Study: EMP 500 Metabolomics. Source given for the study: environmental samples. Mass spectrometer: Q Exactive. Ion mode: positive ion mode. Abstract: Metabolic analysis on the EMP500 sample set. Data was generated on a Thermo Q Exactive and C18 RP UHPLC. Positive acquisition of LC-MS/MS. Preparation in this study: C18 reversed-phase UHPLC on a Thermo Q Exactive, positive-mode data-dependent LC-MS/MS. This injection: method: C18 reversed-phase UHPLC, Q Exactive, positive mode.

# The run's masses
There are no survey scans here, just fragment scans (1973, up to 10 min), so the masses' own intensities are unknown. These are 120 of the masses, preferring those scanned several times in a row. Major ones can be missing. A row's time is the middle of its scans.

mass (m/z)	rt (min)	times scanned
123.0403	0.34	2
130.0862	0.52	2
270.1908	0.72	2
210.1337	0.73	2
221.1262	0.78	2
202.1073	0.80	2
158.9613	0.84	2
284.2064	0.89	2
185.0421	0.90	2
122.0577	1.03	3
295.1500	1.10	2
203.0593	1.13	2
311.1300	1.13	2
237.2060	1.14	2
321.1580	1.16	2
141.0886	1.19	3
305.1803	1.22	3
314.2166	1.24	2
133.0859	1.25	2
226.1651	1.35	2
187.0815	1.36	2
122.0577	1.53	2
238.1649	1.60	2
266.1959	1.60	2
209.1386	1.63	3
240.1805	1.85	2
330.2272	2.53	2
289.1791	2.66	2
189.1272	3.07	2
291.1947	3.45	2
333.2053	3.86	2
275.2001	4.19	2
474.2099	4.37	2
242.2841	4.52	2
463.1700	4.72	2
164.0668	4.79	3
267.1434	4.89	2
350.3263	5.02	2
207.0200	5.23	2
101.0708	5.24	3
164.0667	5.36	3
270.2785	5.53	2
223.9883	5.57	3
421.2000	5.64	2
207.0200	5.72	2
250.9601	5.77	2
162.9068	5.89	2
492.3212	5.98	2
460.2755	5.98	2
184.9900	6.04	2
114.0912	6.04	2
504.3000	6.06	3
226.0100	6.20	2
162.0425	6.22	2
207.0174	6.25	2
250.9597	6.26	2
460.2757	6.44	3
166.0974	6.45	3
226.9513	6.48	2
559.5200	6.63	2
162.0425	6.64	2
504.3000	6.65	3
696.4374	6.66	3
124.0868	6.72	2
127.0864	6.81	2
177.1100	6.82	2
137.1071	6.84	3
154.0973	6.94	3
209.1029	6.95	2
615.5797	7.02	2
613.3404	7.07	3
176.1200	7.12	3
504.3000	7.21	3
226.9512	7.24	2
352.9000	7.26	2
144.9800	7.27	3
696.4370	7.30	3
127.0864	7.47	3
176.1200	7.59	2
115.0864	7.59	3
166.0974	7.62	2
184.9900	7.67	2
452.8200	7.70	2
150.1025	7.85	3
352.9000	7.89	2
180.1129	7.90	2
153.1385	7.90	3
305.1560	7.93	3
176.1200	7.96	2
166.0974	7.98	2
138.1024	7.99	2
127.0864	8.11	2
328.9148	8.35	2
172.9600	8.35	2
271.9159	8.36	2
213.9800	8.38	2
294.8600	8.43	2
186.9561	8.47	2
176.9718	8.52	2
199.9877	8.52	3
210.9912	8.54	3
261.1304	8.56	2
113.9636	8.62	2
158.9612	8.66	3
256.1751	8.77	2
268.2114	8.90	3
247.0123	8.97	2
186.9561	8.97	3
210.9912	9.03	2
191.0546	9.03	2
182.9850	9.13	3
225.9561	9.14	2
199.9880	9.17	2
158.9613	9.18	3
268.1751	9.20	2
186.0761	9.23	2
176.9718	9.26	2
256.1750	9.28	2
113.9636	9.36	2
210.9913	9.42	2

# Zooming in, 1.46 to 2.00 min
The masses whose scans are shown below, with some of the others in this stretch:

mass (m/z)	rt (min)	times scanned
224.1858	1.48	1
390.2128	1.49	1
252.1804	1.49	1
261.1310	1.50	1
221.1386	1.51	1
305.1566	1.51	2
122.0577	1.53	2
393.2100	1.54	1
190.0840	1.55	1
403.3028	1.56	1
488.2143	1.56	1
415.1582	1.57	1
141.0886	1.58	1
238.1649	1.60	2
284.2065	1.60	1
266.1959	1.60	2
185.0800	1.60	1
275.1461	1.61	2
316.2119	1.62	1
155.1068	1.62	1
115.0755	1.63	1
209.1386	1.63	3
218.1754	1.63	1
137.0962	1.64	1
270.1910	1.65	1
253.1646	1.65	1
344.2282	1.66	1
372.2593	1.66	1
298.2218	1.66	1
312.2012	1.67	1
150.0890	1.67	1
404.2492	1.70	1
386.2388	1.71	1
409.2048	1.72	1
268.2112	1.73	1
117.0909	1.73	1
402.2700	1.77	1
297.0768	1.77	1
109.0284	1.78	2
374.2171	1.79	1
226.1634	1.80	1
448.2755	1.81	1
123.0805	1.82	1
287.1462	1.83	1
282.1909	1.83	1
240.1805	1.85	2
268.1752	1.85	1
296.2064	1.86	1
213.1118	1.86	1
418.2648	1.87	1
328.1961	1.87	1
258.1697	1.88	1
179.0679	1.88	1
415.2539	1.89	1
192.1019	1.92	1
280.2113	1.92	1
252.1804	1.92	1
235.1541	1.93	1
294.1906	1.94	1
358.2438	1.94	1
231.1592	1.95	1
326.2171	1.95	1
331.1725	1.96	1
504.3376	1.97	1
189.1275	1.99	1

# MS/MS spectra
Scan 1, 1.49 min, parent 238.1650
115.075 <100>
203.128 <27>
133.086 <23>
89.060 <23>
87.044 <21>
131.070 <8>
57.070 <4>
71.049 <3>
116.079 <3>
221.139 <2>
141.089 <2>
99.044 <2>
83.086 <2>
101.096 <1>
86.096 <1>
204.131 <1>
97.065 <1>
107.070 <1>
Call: Likely formula C10H20O5 ([M+NH4]+, ion C10H24NO5+). Estimated probability 0.99. Class: Organooxygen compounds.
Peak assignments: 57.070: C4H9+ (loss of C6H15NO5); 87.044: C4H7O2+; 89.060: C4H9O2+ (loss of C6H15NO3); 115.075: C6H11O2+; 203.128: C10H19O4+ (loss of H2O + NH3)
Chance of each structure for C10H20O5 [M+NH4]+: 4-[2-[2-(2-hydroxyethoxy)ethoxy]ethoxy]butan-2-one, CC(=O)CCOCCOCCOCCO, p=0.41; 2-[2-[2-(2-ethenoxyethoxy)ethoxy]ethoxy]ethanol, C=COCCOCCOCCOCCO, p=0.13; other, p=0.46

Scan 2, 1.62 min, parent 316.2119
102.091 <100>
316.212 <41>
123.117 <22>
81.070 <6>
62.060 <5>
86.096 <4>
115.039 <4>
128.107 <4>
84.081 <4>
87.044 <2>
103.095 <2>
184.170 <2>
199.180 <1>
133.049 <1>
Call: Likely formula C16H29NO5 ([M+H]+, ion C16H30NO5+). Estimated probability 0.91. Class: Fatty Acyls.
Peak assignments: 62.060: C2H8NO+; 81.070: C6H9+; 86.096: C5H12N+; 102.091: C5H12NO+; 115.039: C5H7O3+; 123.117: C9H15+ (loss of C7H15NO5); 316.212: C16H30NO5+ (precursor)
Chance of each structure for C16H29NO5 [M+H]+: COC(=O)CCC(=O)OCCN1C(C)(C)CC(O)CC1(C)C, p=0.11; CC1(C)CC(OC(=O)CCCC(=O)O)CC(C)(C)N1CCO (in silico), p=0.03; COC(=O)CCC(=O)OC1CC(C)(C)N(CCO)C(C)(C)C1 (in silico), p=0.03; other, p=0.83

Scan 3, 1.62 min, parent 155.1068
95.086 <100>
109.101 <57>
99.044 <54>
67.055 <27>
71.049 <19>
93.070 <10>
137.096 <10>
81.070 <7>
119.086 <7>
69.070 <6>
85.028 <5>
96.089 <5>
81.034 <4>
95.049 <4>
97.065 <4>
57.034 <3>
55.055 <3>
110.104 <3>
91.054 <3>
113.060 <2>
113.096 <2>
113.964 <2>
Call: Ion formula C9H15O2+; adduct and structure open. Estimated probability 1.00.
Peak assignments: 67.055: C5H7+ (loss of C4H8O2); 69.070: C5H9+ (loss of C4H6O2); 71.049: C4H7O+ (loss of C5H8O); 81.034: C5H5O+ (loss of C4H10O); 81.070: C6H9+ (loss of C3H6O2); 85.028: C4H5O2+ (loss of C5H10); 93.070: C7H9+ (loss of C2H6O2); 95.049: C6H7O+ (loss of C3H8O); 95.086: C7H11+ (loss of C2H4O2); 97.065: C6H9O+ (loss of C3H6O); 99.044: C5H7O2+ (loss of C4H8); 109.101: C8H13+ (loss of CH2O2); 119.086: C9H11+ (loss of 2 H2O); 137.096: C9H13O+ (loss of H2O)

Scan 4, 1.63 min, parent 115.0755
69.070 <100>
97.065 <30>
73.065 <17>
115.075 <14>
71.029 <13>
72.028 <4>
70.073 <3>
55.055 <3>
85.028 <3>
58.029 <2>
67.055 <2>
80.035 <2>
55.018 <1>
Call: Ion formula C6H11O2+; adduct and structure open. Estimated probability 1.00. Class: Lactones.
Peak assignments: 69.070: C5H9+ (loss of CH2O2); 73.065: C4H9O+ (loss of C2H2O); 97.065: C6H9O+ (loss of H2O); 115.075: C6H11O2+ (precursor)

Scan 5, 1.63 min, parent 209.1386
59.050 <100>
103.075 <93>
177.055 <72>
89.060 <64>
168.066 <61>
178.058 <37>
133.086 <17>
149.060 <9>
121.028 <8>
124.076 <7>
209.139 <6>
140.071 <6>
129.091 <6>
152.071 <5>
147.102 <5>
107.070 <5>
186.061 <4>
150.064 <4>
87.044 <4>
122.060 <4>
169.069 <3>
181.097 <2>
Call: Likely formula C9H20O5 ([M+H]+, ion C9H21O5+). Estimated probability 0.97. Class: Organooxygen compounds.
Peak assignments: 59.050: C3H7O+ (loss of C6H14O4); 89.060: C4H9O2+ (loss of C5H12O3); 103.075: C5H11O2+ (loss of C4H10O3); 107.070: C4H11O3+ (loss of C5H10O2); 129.091: C7H13O2+; 147.102: C7H15O3+ (loss of C2H6O2); 209.139: C9H21O5+ (precursor)
Chance of each structure for C9H20O5 [M+H]+: COCCOCCOCCOCCO, p=0.49; other, p=0.51

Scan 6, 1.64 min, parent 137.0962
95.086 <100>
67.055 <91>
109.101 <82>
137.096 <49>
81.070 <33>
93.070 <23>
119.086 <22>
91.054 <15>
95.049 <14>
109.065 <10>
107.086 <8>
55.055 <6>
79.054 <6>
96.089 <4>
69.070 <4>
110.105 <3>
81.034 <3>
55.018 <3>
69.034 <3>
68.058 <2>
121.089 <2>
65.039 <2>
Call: Ion formula C9H13O+; adduct and structure open. Estimated probability 1.00.
Peak assignments: 55.055: C4H7+ (loss of C5H6O); 67.055: C5H7+ (loss of C4H6O); 79.054: C6H7+ (loss of C3H6O); 81.070: C6H9+ (loss of C3H4O); 91.054: C7H7+ (loss of C2H6O); 93.070: C7H9+ (loss of C2H4O); 95.049: C6H7O+ (loss of C3H6); 95.086: C7H11+ (loss of C2H2O); 107.086: C8H11+ (loss of CH2O); 109.065: C7H9O+ (loss of C2H4); 109.101: C8H13+ (loss of CO); 119.086: C9H11+ (loss of H2O); 137.096: C9H13O+ (precursor)

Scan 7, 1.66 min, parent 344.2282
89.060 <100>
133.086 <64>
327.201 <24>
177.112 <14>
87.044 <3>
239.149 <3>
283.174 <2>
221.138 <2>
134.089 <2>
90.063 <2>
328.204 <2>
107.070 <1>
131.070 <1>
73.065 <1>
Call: Best structure, with high confidence: heptaethylene glycol, OCCOCCOCCOCCOCCOCCOCCO (C14H30O8, [M+NH4]+). Estimated probability 0.96. Class: Organooxygen compounds.
Peak assignments: 89.060: C4H9O2+ from *CCOCCO; 177.112: C8H17O4+ from *CCOCCOCCOCCO; 327.201: C14H31O8+ (loss of NH3)
Chance of each structure for C14H30O8 [M+NH4]+: heptaethylene glycol, OCCOCCOCCOCCOCCOCCOCCO, p=0.96; other, p=0.04

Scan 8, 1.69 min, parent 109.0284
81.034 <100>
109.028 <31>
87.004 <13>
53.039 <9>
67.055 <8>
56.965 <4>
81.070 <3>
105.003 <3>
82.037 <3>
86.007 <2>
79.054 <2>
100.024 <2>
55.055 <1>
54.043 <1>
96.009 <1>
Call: Ion formula C6H5O2+; adduct and structure open. Estimated probability 1.00.
Peak assignments: 53.039: C4H5+ (loss of C2O2); 81.034: C5H5O+ (loss of CO); 109.028: C6H5O2+ (precursor)
Chance of each structure: 1,4-benzoquinone, O=C1C=CC(=O)C=C1 as [M+H]+, p=0.27; 5-Hydroxymethyl-2-furancarboxaldehyde, O=Cc1ccc(CO)o1 as [M+H-H2O]+, p=0.10; 1,2-Benzoquinone, O=C1C=CC=CC1=O as [M+H]+, p=0.06; other, p=0.57

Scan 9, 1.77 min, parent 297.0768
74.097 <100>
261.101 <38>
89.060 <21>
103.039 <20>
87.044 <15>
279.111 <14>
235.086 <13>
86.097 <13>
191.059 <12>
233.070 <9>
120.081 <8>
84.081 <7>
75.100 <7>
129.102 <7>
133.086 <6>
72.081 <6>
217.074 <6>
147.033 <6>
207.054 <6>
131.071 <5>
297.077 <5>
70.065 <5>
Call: Neutral losses: HCl to 261.101. Low-mass fragments fit 131.071 C6H11O3+, 120.081 C8H10N+, 103.039 C4H7O3+, 89.060 C4H9O2+, 87.044 C4H7O2+, 86.097 C5H12N+, 84.081 C5H10N+, 74.097 C4H12N+, 72.081 C4H10N+. Formula: undetermined. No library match.

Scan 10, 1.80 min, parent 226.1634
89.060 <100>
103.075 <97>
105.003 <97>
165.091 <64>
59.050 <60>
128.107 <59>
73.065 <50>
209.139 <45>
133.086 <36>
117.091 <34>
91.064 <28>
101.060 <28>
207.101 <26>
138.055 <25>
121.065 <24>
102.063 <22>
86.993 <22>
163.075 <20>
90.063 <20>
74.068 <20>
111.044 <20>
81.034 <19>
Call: Formula: undetermined. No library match.

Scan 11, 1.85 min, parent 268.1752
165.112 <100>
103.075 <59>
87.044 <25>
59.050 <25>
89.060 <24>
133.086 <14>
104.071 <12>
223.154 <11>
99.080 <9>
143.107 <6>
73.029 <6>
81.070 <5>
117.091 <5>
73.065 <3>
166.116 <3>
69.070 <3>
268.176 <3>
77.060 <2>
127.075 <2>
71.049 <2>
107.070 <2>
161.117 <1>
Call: Likely formula C11H22O6 ([M+NH4]+, ion C11H26NO6+). Estimated probability 0.85.
Peak assignments: 59.050: C3H7O+; 73.029: C3H5O2+; 81.070: C6H9+; 87.044: C4H7O2+; 89.060: C4H9O2+ (loss of C7H17NO4); 99.080: C6H11O+; 103.075: C5H11O2+ (loss of C6H15NO4); 117.091: C6H13O2+ (loss of C5H13NO4); 143.107: C8H15O2+; 165.112: C7H17O4+ (loss of C4H9NO2); 223.154: C10H23O5+ (loss of CH3NO); 268.176: C11H26NO6+ (precursor)

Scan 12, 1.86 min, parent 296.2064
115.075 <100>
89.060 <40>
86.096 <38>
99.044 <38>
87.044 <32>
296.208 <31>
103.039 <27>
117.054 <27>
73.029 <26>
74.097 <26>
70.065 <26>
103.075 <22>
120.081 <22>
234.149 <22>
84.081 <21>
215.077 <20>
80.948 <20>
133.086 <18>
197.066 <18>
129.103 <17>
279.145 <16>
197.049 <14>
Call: Ion formula C13H30NO6+; adduct and structure open. This ion alone may not settle the call. Estimated probability 0.97.
Peak assignments: 70.065: C4H8N+; 73.029: C3H5O2+; 74.097: C4H12N+; 84.081: C5H10N+; 86.096: C5H12N+; 87.044: C4H7O2+; 89.060: C4H9O2+; 99.044: C5H7O2+; 103.039: C4H7O3+; 103.075: C5H11O2+ (loss of C8H19NO4); 115.075: C6H11O2+; 117.054: C5H9O3+; 120.081: C8H10N+; 296.208: C13H30NO6+ (precursor)

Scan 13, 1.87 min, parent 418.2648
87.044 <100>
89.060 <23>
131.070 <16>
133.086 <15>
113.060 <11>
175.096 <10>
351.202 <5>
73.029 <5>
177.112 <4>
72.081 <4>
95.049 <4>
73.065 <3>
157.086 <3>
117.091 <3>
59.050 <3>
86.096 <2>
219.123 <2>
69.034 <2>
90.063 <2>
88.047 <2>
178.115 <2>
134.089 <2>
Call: Tentatively COC(O)COCCOCCOCCOCCOCCOCCOCCO or a related isomer (C17H36O10, [M+NH4]+). Estimated probability 0.50.
Peak assignments: 73.029: C3H5O2+; 87.044: C4H7O2+; 89.060: C4H9O2+; 113.060: C6H9O2+; 131.070: C6H11O3+; 175.096: C8H15O4+; 177.112: C8H17O4+; 351.202: C16H31O8+
Chance of each structure for C17H36O10 [M+NH4]+: COC(O)COCCOCCOCCOCCOCCOCCOCCO, p=0.17; other, p=0.83

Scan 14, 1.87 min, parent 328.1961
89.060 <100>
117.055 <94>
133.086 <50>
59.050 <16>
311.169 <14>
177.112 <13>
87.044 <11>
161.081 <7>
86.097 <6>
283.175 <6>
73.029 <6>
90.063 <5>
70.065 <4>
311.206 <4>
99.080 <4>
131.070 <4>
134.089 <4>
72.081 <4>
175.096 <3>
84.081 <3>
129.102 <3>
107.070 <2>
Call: Likely COC(=O)COCCOCCOCCOCCOCCO (C13H26O8, [M+NH4]+). Estimated probability 0.71. Class: Carboxylic acids and derivatives.
Peak assignments: 59.050: C3H7O+; 73.029: C3H5O2+; 87.044: C4H7O2+; 89.060: C4H9O2+ from *CCOCCO; 99.080: C6H11O+; 117.055: C5H9O3+; 131.070: C6H11O3+; 161.081: C7H13O4+; 177.112: C8H17O4+ from *CCOCCOCCOCCO; 283.175: C12H27O7+ (loss of CH3NO); 311.169: C13H27O8+ (loss of NH3)
Chance of each structure for C13H26O8 [M+NH4]+: COC(=O)COCCOCCOCCOCCOCCO, p=0.71; other, p=0.29

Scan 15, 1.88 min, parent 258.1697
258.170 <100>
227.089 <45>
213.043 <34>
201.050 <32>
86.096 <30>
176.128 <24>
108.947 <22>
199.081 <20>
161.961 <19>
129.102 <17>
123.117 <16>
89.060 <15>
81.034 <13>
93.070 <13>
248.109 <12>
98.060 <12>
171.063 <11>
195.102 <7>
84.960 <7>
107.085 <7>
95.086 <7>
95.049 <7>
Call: Likely formula C13H23NO4 ([M+H]+, ion C13H24NO4+). A better scan would help confirm this. Estimated probability 0.85.
Peak assignments: 81.034: C5H5O+ (loss of C8H19NO3); 86.096: C5H12N+ (loss of C8H12O4); 89.060: C4H9O2+ (loss of C9H15NO2); 93.070: C7H9+ (loss of C6H15NO4); 95.049: C6H7O+ (loss of C7H17NO3); 95.086: C7H11+ (loss of C6H13NO4); 98.060: C5H8NO+ (loss of C8H16O3); 107.085: C8H11+ (loss of C5H13NO4); 123.117: C9H15+ (loss of C4H9NO4); 176.128: C8H18NO3+ (loss of C5H6O); 195.102: C11H15O3+; 258.170: C13H24NO4+ (precursor)
Chance of each structure for C13H23NO4 [M+H]+: CCC(C)C(C(=O)O)N(C=O)C(=O)C(C)C(C)C (in silico), p=0.12; other, p=0.88

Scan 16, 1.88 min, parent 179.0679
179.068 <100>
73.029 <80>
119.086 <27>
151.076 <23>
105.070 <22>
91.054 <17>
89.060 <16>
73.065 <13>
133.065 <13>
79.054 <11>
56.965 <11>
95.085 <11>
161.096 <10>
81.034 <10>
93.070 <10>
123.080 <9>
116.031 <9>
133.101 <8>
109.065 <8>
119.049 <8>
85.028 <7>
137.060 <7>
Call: Tentative composition C8H12NaO3+. This ion alone may not settle the call. Estimated probability 0.65.
Peak assignments: 73.029: C3H5O2+ (loss of C5H7NaO); 73.065: C4H9O+ (loss of C4H3NaO2); 79.054: C6H7+ (loss of C2H5NaO3); 81.034: C5H5O+ (loss of C3H7NaO2); 85.028: C4H5O2+ (loss of C4H7NaO); 89.060: C4H9O2+ (loss of C4H3NaO); 91.054: C7H7+; 93.070: C7H9+ (loss of CH3NaO3); 95.085: C7H11+ (loss of CHNaO3); 105.070: C8H9+; 109.065: C7H9O+ (loss of CH3NaO2); 119.049: C8H7O+; 137.060: C8H9O2+; 179.068: C8H12NaO3+ (precursor)

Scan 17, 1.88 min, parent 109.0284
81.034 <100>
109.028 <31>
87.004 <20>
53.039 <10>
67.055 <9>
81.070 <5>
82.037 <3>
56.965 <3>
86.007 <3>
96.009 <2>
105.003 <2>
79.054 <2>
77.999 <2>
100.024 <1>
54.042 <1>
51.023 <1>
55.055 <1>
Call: Ion formula C6H5O2+; adduct and structure open. Estimated probability 1.00.
Peak assignments: 53.039: C4H5+ (loss of C2O2); 81.034: C5H5O+ (loss of CO); 109.028: C6H5O2+ (precursor)
Chance of each structure: 1,4-benzoquinone, O=C1C=CC(=O)C=C1 as [M+H]+, p=0.27; 5-Hydroxymethyl-2-furancarboxaldehyde, O=Cc1ccc(CO)o1 as [M+H-H2O]+, p=0.10; 1,2-Benzoquinone, O=C1C=CC=CC1=O as [M+H]+, p=0.06; other, p=0.57

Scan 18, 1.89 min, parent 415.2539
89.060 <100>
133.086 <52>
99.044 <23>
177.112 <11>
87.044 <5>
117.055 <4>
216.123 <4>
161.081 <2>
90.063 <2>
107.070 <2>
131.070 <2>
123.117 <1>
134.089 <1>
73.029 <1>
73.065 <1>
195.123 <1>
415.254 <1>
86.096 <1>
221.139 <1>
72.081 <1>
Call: [M+H]+ of C18H38O10. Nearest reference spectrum Nonaethylene glycol, OCCOCCOCCOCCOCCOCCOCCOCCOCCO; the fit is partial, so an isomer is as likely. Belongs to Organic oxygen compounds > Organooxygen compounds.
Peak assignments: 87.044: C4H7O2+; 89.060: C4H9O2+; 107.070: C4H11O3+; 131.070: C6H11O3+; 177.112: C8H17O4+; 195.123: C8H19O5+; 221.139: C10H21O5+ (loss of C8H18O5); 415.254: C18H39O10+ (precursor)

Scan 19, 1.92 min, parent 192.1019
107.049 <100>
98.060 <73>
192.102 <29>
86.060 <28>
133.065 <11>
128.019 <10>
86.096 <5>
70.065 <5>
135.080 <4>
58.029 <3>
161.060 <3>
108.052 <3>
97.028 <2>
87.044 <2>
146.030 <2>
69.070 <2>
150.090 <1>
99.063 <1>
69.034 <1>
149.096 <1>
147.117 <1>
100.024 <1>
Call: Ion formula C11H14NO2+; adduct and structure open. Estimated probability 1.00.
Peak assignments: 70.065: C4H8N+ (loss of C7H6O2); 86.060: C4H8NO+ (loss of C7H6O); 98.060: C5H8NO+ (loss of C6H6O); 107.049: C7H7O+ (loss of C4H7NO); 133.065: C9H9O+ (loss of C2H5NO); 192.102: C11H14NO2+ (precursor)

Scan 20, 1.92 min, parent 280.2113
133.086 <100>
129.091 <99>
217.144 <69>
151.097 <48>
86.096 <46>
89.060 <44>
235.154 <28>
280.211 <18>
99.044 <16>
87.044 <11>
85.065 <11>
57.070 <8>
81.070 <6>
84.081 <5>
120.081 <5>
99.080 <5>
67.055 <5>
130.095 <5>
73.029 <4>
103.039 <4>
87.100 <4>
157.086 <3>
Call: Ion formula C13H30NO5+; adduct and structure open. Estimated probability 0.93.
Peak assignments: 57.070: C4H9+; 67.055: C5H7+; 73.029: C3H5O2+; 81.070: C6H9+; 85.065: C5H9O+; 87.044: C4H7O2+; 89.060: C4H9O2+ (loss of C9H21NO3); 99.044: C5H7O2+; 99.080: C6H11O+; 103.039: C4H7O3+; 129.091: C7H13O2+; 151.097: C6H15O4+ (loss of C7H15NO); 217.144: C11H21O4+; 235.154: C11H23O5+ (loss of C2H7N); 280.211: C13H30NO5+ (precursor)

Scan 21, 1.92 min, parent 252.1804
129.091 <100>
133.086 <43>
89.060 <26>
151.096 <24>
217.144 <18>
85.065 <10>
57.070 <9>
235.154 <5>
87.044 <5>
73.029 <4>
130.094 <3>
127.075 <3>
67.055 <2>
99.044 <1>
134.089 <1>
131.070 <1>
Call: Ion formula C11H26NO5+; adduct and structure open. Estimated probability 1.00. Class: Organooxygen compounds.
Peak assignments: 57.070: C4H9+ (loss of C7H17NO5); 85.065: C5H9O+; 87.044: C4H7O2+; 89.060: C4H9O2+ (loss of C7H17NO3); 129.091: C7H13O2+; 151.096: C6H15O4+ (loss of C5H11NO); 217.144: C11H21O4+ (loss of H2O + NH3); 235.154: C11H23O5+ (loss of NH3)

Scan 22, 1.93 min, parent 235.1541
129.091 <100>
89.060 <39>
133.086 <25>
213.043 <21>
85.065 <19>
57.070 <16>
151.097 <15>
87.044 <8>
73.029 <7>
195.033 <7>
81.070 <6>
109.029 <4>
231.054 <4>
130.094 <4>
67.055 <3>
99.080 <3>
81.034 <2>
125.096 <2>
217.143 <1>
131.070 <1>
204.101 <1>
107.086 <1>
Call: Ion formula C11H23O5+; adduct and structure open. Estimated probability 1.00. Class: Organooxygen compounds.
Peak assignments: 57.070: C4H9+ (loss of C7H14O5); 73.029: C3H5O2+ (loss of C8H18O3); 81.070: C6H9+; 85.065: C5H9O+ (loss of C6H14O4); 87.044: C4H7O2+ (loss of C7H16O3); 89.060: C4H9O2+ (loss of C7H14O3); 109.029: C6H5O2+; 129.091: C7H13O2+ (loss of C4H10O3); 151.097: C6H15O4+ (loss of C5H8O)

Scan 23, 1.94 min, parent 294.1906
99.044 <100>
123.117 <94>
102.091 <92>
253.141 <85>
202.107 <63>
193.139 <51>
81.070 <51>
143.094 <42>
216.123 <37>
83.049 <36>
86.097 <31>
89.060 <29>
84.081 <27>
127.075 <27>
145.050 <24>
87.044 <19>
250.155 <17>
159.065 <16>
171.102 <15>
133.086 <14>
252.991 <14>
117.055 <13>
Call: Tentative composition C13H28NO6+. A better scan would help confirm this. Estimated probability 0.81.
Peak assignments: 81.070: C6H9+; 83.049: C5H7O+; 84.081: C5H10N+; 86.097: C5H12N+; 87.044: C4H7O2+; 89.060: C4H9O2+; 99.044: C5H7O2+; 102.091: C5H12NO+ (loss of C8H16O5); 117.055: C5H9O3+ (loss of C8H19NO3); 123.117: C9H15+; 127.075: C7H11O2+; 145.050: C6H9O4+; 159.065: C7H11O4+; 216.123: C10H18NO4+
Chance of each structure for C13H24O6 [M+NH4]+: C#CCOCCOCCOCCOCCOCCO, p=0.13; other, p=0.87

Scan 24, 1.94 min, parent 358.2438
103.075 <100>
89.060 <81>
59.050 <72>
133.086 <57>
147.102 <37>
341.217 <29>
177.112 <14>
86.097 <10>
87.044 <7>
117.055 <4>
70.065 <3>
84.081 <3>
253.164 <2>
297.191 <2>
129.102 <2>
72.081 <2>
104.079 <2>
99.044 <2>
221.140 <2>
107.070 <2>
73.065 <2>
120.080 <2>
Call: Likely COCCOCCOCCOCCOCCOCCOCCO (C15H32O8, [M+NH4]+). Estimated probability 0.74. Class: Organooxygen compounds.
Peak assignments: 59.050: C3H7O+; 87.044: C4H7O2+; 89.060: C4H9O2+; 103.075: C5H11O2+ from *CCOCCOC; 147.102: C7H15O3+ from *CCOCCOCCOC; 177.112: C8H17O4+; 341.217: C15H33O8+ (loss of NH3)
Chance of each structure for C15H32O8 [M+NH4]+: COCCOCCOCCOCCOCCOCCOCCO, p=0.74; other, p=0.26

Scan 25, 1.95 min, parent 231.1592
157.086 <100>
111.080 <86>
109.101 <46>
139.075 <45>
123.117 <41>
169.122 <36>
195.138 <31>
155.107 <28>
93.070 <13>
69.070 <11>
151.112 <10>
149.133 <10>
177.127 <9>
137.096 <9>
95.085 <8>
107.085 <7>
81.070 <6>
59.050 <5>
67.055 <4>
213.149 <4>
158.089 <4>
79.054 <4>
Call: Likely formula C12H22O4 ([M+H]+, ion C12H23O4+). Estimated probability 0.99.
Peak assignments: 59.050: C3H7O+ (loss of C9H16O3); 67.055: C5H7+ (loss of C7H16O4); 69.070: C5H9+ (loss of C7H14O4); 81.070: C6H9+ (loss of C6H14O4); 93.070: C7H9+; 95.085: C7H11+ (loss of C5H12O4); 107.085: C8H11+; 109.101: C8H13+ (loss of C4H10O4); 111.080: C7H11O+ (loss of C5H12O3); 123.117: C9H15+ (loss of C3H8O4); 137.096: C9H13O+; 149.133: C11H17+; 151.112: C10H15O+; 155.107: C9H15O2+ (loss of C3H8O2); 157.086: C8H13O3+ (loss of C4H10O); 169.122: C10H17O2+ (loss of C2H6O2); 177.127: C12H17O+ (loss of 3 H2O); 195.138: C12H19O2+ (loss of 2 H2O); 213.149: C12H21O3+ (loss of H2O)

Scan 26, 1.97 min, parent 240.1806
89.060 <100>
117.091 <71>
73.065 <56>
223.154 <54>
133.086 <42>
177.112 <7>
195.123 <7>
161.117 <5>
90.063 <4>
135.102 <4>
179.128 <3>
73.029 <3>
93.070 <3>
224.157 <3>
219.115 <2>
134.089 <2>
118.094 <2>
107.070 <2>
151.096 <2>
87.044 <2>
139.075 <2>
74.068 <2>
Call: Likely 3,6,9,12-Tetraoxatetradecan-1-ol, CCOCCOCCOCCOCCO (C10H22O5, [M+NH4]+). Estimated probability 0.75. Class: Organooxygen compounds.
Peak assignments: 73.065: C4H9O+ from *CCOCC; 89.060: C4H9O2+; 117.091: C6H13O2+ from *CCOCCOCC; 161.117: C8H17O3+ from *CCOCCOCCOCC; 177.112: C8H17O4+; 195.123: C8H19O5+ (loss of C2H7N); 223.154: C10H23O5+ (loss of NH3)
Chance of each structure for C10H22O5 [M+NH4]+: 3,6,9,12-Tetraoxatetradecan-1-ol, CCOCCOCCOCCOCCO, p=0.75; other, p=0.25

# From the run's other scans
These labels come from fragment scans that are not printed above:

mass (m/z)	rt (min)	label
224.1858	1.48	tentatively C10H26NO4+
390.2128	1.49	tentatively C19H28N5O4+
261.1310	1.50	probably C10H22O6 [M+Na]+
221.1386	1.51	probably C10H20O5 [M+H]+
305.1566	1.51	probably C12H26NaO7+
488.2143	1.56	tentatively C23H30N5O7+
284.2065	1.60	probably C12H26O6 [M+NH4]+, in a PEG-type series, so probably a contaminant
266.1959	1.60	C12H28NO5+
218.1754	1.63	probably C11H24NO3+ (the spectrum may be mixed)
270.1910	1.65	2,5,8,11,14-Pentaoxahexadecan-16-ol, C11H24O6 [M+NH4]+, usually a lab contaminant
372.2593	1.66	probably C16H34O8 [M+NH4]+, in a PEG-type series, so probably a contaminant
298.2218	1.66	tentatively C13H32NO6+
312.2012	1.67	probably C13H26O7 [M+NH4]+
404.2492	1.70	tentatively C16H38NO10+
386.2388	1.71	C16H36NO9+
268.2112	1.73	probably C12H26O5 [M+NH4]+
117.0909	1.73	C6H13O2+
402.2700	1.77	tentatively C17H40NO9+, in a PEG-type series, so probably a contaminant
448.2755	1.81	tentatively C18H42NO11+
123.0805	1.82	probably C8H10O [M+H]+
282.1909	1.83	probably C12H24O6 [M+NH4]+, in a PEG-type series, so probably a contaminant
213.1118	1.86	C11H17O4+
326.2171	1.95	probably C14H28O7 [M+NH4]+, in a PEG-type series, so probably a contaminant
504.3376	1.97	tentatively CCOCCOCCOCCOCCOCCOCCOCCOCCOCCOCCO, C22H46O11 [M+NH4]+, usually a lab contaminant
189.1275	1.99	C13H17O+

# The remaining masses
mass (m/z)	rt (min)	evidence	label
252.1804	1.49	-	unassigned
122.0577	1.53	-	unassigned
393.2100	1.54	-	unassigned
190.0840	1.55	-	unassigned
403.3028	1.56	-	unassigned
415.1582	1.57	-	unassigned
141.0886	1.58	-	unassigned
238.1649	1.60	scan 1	probably C10H20O5 [M+NH4]+, in a PEG-type series, so probably a contaminant
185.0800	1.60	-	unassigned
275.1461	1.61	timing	probably [M+Na]+ of the molecule that gives 270.1910 (2,5,8,11,14-Pentaoxahexadecan-16-ol), usually a lab contaminant
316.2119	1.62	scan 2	probably C16H29NO5 [M+H]+
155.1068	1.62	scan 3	C9H15O2+
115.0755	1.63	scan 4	C6H11O2+
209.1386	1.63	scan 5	probably C9H20O5 [M+H]+
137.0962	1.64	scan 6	C9H13O+
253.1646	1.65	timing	probably [M+H]+ of the molecule that gives 270.1910 (2,5,8,11,14-Pentaoxahexadecan-16-ol), usually a lab contaminant
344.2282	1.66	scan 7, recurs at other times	heptaethylene glycol, C14H30O8 [M+NH4]+, usually a lab contaminant (perhaps background, or a peak's tail)
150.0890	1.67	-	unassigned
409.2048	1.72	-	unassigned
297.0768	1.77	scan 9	unassigned
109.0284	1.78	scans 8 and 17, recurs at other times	C6H5O2+ (perhaps background, or a peak's tail)
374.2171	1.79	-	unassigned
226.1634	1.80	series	likely an ethoxylated polymer, in a series 44.026 Da apart in neutral mass
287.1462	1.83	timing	probably [M+Na]+ of the molecule that gives 282.1909 (C12H24O6), in a PEG-type series, so probably a contaminant
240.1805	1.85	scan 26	likely 3,6,9,12-Tetraoxatetradecan-1-ol, C10H22O5 [M+NH4]+, usually a lab contaminant
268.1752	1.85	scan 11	probably C11H22O6 [M+NH4]+
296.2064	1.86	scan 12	probably C13H30NO6+
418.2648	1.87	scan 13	tentatively COC(O)COCCOCCOCCOCCOCCOCCOCCO or an isomer, C17H36O10 [M+NH4]+, usually a lab contaminant
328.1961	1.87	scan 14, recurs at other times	likely COC(=O)COCCOCCOCCOCCOCCO, C13H26O8 [M+NH4]+, usually a lab contaminant (perhaps background, or a peak's tail)
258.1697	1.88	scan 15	probably C13H23NO4 [M+H]+
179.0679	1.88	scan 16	tentatively C8H12NaO3+
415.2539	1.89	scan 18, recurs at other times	tentatively Nonaethylene glycol or an isomer, C18H38O10 [M+H]+, usually a lab contaminant (perhaps background, or a peak's tail)
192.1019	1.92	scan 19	C11H14NO2+
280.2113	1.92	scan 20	C13H30NO5+
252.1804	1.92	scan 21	C11H26NO5+
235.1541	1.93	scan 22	C11H23O5+
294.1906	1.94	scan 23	tentatively C13H28NO6+
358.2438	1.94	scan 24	likely COCCOCCOCCOCCOCCOCCOCCO, C15H32O8 [M+NH4]+, usually a lab contaminant
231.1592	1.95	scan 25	probably C12H22O4 [M+H]+
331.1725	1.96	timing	probably [M+Na]+ of the molecule that gives 326.2171 (C14H28O7), in a PEG-type series, so probably a contaminant

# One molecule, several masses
- At 1.65 min, 3 masses probably come from one molecule, 2,5,8,11,14-Pentaoxahexadecan-16-ol (C11H24O6), usually a lab contaminant: 270.1910 [M+NH4]+, 253.1646 [M+H]+ and 275.1461 [M+Na]+.
- At 1.83 min, 2 masses probably come from one molecule, C12H24O6, in a PEG-type series, so probably a contaminant: 282.1909 [M+NH4]+ and 287.1462 [M+Na]+.
- At 1.95 min, 2 masses probably come from one molecule, C14H28O7, in a PEG-type series, so probably a contaminant: 326.2171 [M+NH4]+ and 331.1725 [M+Na]+.